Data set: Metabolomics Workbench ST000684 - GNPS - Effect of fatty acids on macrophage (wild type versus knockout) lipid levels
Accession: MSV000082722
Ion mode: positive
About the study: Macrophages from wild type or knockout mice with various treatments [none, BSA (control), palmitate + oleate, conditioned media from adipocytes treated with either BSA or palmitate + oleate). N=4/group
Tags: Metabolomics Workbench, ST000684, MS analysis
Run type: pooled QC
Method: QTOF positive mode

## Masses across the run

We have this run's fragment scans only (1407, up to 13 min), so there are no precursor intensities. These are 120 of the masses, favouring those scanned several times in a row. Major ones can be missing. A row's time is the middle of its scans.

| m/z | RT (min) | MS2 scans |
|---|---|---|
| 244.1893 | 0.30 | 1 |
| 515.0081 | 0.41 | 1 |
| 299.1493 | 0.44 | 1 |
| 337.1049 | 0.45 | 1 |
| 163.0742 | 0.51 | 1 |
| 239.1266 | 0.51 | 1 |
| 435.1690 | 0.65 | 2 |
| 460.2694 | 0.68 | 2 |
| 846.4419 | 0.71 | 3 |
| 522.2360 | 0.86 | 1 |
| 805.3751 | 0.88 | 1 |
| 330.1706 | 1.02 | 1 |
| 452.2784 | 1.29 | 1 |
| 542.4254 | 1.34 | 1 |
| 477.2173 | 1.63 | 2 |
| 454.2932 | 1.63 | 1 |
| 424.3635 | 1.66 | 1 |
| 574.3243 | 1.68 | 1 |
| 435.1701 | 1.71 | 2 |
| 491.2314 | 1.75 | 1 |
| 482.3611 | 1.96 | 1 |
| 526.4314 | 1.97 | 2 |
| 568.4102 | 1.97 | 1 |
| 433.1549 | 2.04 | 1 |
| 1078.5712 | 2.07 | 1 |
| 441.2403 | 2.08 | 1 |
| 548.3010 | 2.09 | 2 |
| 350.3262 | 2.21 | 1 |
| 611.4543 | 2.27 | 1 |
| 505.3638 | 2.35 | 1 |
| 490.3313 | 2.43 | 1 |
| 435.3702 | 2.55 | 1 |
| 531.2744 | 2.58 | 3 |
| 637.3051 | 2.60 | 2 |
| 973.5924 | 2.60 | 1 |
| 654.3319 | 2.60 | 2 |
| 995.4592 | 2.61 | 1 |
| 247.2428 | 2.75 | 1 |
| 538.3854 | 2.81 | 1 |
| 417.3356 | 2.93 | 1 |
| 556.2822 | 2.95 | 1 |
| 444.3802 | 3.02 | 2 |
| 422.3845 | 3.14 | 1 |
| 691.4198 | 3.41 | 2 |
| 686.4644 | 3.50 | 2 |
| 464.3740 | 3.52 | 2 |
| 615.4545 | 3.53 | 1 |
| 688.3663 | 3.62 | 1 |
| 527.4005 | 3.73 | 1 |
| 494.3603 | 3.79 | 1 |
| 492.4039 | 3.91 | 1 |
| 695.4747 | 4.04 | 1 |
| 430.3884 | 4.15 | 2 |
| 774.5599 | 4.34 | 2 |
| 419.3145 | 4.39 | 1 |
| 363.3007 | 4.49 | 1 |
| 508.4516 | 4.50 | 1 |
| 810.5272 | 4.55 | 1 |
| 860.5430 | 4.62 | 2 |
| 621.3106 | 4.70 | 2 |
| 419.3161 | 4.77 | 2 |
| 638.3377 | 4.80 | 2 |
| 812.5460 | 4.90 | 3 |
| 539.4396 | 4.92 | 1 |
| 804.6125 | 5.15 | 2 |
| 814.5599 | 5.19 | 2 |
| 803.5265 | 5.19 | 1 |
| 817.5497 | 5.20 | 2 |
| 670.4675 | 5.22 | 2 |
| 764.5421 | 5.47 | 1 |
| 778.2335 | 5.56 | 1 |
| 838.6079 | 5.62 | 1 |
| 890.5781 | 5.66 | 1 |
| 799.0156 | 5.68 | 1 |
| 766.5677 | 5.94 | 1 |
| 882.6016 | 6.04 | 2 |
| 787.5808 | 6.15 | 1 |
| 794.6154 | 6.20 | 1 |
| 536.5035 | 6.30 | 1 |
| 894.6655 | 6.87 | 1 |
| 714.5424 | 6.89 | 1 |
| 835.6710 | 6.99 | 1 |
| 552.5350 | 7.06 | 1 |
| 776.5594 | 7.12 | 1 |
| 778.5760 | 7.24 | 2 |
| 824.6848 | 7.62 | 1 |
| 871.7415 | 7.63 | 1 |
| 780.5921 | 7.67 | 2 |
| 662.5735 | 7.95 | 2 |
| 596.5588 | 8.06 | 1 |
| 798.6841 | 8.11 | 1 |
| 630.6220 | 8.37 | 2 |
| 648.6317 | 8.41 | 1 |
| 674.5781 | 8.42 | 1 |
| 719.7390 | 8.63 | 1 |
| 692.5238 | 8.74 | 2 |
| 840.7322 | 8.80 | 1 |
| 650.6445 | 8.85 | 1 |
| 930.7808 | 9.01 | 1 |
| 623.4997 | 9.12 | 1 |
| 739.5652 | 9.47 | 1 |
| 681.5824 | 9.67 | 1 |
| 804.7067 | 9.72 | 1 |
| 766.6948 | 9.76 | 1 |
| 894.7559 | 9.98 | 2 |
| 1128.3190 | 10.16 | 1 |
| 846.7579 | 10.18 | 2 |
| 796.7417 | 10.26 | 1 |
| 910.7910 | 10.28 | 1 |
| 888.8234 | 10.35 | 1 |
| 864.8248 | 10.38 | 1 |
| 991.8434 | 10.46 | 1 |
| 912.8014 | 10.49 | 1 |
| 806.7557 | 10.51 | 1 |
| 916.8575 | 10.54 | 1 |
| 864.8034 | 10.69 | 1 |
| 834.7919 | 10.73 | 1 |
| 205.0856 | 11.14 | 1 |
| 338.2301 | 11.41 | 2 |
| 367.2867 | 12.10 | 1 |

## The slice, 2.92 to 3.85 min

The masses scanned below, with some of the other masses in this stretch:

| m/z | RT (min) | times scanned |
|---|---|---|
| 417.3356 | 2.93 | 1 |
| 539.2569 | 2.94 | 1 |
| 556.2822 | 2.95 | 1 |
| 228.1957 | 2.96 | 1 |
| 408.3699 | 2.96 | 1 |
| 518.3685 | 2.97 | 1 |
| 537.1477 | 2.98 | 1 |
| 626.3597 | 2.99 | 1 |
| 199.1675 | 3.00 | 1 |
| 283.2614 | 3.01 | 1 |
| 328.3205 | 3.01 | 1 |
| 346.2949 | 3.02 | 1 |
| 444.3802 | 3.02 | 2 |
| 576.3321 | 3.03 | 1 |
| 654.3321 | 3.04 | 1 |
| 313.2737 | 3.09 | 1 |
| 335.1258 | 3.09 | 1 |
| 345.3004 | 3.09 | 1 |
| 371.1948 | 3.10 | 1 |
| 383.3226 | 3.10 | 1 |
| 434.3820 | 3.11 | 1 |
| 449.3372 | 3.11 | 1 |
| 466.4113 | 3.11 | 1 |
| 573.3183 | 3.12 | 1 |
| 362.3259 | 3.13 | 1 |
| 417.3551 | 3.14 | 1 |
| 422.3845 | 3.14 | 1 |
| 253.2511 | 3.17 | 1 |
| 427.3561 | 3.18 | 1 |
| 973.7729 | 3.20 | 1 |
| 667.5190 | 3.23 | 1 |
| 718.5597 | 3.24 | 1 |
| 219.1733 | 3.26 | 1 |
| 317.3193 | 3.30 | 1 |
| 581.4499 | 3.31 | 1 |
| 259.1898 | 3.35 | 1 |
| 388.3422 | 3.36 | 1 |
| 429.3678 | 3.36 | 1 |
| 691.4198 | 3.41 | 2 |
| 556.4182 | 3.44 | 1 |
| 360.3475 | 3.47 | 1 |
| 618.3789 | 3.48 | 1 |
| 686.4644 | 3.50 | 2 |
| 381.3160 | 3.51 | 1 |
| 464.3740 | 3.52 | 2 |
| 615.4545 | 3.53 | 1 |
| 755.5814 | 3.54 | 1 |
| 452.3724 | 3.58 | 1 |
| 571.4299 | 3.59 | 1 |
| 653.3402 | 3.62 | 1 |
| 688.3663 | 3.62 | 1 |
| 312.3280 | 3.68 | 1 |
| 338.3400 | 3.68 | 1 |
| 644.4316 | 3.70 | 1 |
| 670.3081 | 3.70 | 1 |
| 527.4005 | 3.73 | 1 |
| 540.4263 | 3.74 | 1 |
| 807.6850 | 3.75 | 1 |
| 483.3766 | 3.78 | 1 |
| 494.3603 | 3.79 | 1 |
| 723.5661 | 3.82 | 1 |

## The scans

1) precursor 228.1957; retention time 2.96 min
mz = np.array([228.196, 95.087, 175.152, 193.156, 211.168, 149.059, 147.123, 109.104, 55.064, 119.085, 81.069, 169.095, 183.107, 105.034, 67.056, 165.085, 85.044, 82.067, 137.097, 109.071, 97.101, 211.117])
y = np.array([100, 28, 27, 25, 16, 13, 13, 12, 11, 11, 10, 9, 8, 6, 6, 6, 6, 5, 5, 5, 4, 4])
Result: Composition C13H26NO2+; not identified further.

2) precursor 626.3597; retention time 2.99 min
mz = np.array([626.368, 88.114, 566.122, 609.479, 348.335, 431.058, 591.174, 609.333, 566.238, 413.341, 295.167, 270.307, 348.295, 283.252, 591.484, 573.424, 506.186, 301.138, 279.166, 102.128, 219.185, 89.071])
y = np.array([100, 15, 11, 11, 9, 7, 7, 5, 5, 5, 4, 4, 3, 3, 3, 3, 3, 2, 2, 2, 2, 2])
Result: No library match. Formula: undetermined. Losses from the precursor: NH3 to 609.333. Low-mass fragments fit 102.128 C6H16N+, 89.071 C3H9N2O+.

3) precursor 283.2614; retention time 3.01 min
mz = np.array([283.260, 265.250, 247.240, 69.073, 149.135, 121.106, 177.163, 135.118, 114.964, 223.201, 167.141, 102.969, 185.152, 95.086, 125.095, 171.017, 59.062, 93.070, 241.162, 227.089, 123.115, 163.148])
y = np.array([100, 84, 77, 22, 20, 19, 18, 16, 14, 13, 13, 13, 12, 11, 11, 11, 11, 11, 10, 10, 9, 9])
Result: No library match. Formula: undetermined. Losses from the precursor: H2O to 265.250, 2 H2O to 247.240.

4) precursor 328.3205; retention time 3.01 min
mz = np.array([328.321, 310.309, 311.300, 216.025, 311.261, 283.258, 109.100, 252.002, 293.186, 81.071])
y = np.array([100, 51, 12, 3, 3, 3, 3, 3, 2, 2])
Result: Best ion formula, uncertain: C20H42NO2+.
Ranked candidates for C20H41NO2 [M+H]+: NAE 18:0, CCCCCCCCCCCCCCCCCC(=O)NCCO (0.27); N,N-Dimethylsphingosine, CCCCCCCCCCCCCC=CC(O)C(CO)N(C)C (0.04); not listed (0.69)

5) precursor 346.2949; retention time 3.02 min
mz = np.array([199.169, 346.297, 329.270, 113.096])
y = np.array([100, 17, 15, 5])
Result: Ion C19H40NO4+, likely [M+NH4]+ of C19H36O4; structure open.
Ranked candidates for C19H36O4 [M+NH4]+: (3-heptanoyloxy-2,2-dimethylpropyl) heptanoate, CCCCCCC(=O)OCC(C)(C)COC(=O)CCCCCC (0.28); 4-heptanoyloxypentan-2-yl heptanoate, CCCCCCC(=O)OC(C)CC(C)OC(=O)CCCCCC (0.06); 5-heptanoyloxypentyl heptanoate, CCCCCCC(=O)OCCCCCOC(=O)CCCCCC (0.04); not listed (0.62)

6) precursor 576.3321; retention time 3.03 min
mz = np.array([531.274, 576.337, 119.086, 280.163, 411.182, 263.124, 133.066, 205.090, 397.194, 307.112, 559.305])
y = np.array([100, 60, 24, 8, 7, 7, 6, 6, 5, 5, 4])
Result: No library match. Formula: undetermined. Losses from the precursor: C2H7N to 531.274. Low-mass fragments fit 119.086 C9H11+.

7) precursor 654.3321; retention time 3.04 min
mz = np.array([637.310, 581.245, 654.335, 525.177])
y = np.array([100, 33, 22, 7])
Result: Best ion formula, uncertain: C33H54NO8P2+. The call may need more than this one scan.

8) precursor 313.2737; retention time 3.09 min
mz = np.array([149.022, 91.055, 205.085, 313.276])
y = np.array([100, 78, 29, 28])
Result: Best ion formula, uncertain: C19H37O3+. Possibly formed in the source.

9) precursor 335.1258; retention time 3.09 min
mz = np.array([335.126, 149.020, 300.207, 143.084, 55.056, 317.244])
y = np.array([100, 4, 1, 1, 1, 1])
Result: Composition C19H20NaO4+; not identified further. Another ion of the same compound would help confirm this.

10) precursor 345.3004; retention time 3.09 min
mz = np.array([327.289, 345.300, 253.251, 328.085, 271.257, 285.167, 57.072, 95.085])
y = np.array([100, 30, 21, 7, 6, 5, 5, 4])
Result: Composition C20H41O4+; not identified further.

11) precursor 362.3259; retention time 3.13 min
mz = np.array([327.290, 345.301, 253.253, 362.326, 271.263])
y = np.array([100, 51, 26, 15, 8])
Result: Likely the lipid MG 17:0 (C20H40O4, [M+NH4]+).

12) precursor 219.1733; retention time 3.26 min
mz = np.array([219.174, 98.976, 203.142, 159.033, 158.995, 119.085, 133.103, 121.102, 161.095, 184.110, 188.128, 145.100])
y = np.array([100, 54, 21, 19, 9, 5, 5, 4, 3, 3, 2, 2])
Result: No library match. Formula: undetermined. Low-mass fragments fit 121.102 C9H13+, 119.085 C9H11+.

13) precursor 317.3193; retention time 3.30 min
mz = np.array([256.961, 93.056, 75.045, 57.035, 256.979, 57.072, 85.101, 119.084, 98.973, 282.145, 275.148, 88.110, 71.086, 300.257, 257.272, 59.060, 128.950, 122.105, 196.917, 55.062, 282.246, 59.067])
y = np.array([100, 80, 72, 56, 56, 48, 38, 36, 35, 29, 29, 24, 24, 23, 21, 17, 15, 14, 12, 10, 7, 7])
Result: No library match. Formula: undetermined. Low-mass fragments fit 85.101 C6H13+, 59.060 C2H7N2+.

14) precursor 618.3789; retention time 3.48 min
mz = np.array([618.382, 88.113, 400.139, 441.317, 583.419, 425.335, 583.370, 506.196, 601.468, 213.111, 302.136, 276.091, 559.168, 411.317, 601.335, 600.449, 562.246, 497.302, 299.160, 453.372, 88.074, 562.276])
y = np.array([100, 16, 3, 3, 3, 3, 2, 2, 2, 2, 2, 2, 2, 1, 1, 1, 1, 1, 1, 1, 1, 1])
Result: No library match. Formula candidates: C31H57NO9P+, score 0.08. Low-mass fragments fit 88.113 C5H14N+.

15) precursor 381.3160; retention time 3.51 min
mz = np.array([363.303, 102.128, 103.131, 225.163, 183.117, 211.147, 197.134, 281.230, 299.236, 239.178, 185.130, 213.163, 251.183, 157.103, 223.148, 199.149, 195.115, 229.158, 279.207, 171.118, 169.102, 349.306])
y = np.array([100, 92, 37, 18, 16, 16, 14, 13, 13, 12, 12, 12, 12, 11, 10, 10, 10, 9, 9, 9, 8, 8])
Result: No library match. Formula: undetermined. Losses from the precursor: H2O to 363.303. Low-mass fragments fit 102.128 C6H16N+.

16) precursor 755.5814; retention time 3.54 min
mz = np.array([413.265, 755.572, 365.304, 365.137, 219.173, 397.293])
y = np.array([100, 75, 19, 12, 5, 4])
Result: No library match. Formula candidates: C41H80N4O6P+, score 0.22.

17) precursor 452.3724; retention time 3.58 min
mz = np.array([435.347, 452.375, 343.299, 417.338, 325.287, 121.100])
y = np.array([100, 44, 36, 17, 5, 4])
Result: [M+NH4]+ of MG 24:4, C27H46O4.

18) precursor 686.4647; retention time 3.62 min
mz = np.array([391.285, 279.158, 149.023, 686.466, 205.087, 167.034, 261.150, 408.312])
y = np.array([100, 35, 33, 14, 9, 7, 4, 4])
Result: Best ion formula, uncertain: C40H64NO8+. Another ion of the same compound would help confirm this.

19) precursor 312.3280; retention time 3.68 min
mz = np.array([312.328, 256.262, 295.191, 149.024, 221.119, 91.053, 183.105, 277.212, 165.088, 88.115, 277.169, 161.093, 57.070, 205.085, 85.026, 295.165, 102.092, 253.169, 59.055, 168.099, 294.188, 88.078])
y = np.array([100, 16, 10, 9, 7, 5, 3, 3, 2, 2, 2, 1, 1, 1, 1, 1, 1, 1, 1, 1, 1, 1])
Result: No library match. Formula: undetermined. Low-mass fragments fit 102.092 C5H12NO+, 91.053 C7H7+, 57.070 C4H9+.

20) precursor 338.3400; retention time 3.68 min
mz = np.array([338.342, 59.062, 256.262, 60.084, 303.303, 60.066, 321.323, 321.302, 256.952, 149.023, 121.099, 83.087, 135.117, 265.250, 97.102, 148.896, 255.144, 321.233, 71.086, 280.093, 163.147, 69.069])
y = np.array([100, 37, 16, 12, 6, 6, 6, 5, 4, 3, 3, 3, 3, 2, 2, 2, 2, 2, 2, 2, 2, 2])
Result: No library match. Formula: undetermined. Losses from the precursor: H2O + NH3 to 303.303. Low-mass fragments fit 135.117 C10H15+.

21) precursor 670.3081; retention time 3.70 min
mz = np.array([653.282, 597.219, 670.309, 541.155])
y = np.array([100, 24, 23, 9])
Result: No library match. Formula candidates: C32H48NO14+, score 0.81. Top candidate: [M+NH4]+ of C32H44O14. Losses from the precursor: NH3 to 653.282.

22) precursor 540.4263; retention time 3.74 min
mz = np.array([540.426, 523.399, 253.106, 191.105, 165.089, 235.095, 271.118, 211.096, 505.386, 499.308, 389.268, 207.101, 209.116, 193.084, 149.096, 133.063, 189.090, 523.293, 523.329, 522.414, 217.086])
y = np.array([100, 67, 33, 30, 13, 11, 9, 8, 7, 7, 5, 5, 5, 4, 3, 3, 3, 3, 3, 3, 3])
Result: Best ion formula, uncertain: C31H58NO6+.

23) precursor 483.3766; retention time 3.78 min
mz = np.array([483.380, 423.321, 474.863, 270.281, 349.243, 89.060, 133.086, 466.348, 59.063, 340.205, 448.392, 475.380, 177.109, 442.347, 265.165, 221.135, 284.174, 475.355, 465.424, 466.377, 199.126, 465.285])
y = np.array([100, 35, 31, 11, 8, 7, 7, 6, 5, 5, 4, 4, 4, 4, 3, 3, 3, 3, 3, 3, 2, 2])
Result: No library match. Formula: undetermined. Losses from the precursor: NH3 to 466.348. Low-mass fragments fit 133.086 C6H13O3+, 89.060 C4H9O2+.

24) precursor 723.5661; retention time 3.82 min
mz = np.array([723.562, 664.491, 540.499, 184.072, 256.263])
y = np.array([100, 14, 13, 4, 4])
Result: Likely the lipid SM 33:0;O4 (C38H79N2O8P, [M+H]+).

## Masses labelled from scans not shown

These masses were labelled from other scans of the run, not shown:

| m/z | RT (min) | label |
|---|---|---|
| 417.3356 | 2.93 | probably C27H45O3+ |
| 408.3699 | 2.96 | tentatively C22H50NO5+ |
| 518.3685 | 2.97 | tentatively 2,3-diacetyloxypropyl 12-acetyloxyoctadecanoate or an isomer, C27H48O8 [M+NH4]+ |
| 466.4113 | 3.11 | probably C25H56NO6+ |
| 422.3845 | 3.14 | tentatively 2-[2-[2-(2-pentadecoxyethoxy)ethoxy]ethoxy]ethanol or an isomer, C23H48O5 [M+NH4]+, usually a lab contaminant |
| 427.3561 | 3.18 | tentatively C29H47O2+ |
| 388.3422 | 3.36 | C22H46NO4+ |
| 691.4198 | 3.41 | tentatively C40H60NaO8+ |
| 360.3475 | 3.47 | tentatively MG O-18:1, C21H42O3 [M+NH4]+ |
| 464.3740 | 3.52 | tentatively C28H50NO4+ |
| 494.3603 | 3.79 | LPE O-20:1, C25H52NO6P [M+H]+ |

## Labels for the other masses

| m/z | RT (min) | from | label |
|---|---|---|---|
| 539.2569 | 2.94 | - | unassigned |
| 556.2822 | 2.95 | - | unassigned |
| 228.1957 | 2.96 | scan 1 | probably C13H26NO2+ |
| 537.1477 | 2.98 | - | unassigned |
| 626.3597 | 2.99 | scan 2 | unassigned |
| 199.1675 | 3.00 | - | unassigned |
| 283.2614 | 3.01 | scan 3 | unassigned |
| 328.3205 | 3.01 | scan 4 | tentatively C20H42NO2+ |
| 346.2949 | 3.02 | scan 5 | probably C19H36O4 [M+NH4]+ |
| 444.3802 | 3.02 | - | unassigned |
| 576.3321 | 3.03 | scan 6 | unassigned |
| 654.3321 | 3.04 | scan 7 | tentatively C33H54NO8P2+ |
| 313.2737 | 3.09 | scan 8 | tentatively C19H37O3+ |
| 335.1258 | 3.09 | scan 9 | probably C19H20NaO4+ |
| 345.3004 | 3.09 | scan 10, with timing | probably [M+H]+ of the molecule that gives 362.3259 (likely MG 17:0) |
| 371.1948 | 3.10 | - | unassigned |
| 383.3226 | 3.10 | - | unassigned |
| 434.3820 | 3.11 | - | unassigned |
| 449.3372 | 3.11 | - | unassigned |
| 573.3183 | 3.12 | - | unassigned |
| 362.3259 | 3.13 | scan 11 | likely MG 17:0, C20H40O4 [M+NH4]+ |
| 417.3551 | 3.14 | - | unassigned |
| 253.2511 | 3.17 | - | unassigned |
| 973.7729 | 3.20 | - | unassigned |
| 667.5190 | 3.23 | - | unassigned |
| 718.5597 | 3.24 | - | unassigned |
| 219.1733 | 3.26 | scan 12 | unassigned |
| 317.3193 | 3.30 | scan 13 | unassigned |
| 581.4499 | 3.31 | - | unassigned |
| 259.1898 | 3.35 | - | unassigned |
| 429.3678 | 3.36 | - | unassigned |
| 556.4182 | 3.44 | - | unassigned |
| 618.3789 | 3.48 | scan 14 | unassigned |
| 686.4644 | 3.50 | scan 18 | tentatively C40H64NO8+ |
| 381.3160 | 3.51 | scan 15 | unassigned |
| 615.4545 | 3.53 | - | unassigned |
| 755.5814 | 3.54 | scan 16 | unassigned |
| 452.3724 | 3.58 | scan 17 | MG 24:4, C27H46O4 [M+NH4]+ |
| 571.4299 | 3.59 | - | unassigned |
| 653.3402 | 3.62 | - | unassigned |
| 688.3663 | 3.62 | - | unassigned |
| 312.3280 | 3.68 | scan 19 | unassigned |
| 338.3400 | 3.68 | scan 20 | unassigned |
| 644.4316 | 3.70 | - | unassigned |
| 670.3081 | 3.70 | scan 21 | unassigned |
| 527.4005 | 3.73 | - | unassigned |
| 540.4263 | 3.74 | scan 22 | tentatively C31H58NO6+ |
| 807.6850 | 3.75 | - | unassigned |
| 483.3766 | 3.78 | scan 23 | unassigned |
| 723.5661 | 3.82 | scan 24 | likely SM 33:0;O4, C38H79N2O8P [M+H]+ |

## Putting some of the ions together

- At 3.13 min, 2 masses probably come from one molecule, likely MG 17:0 (C20H40O4): 362.3259 [M+NH4]+ and 345.3004 [M+H]+.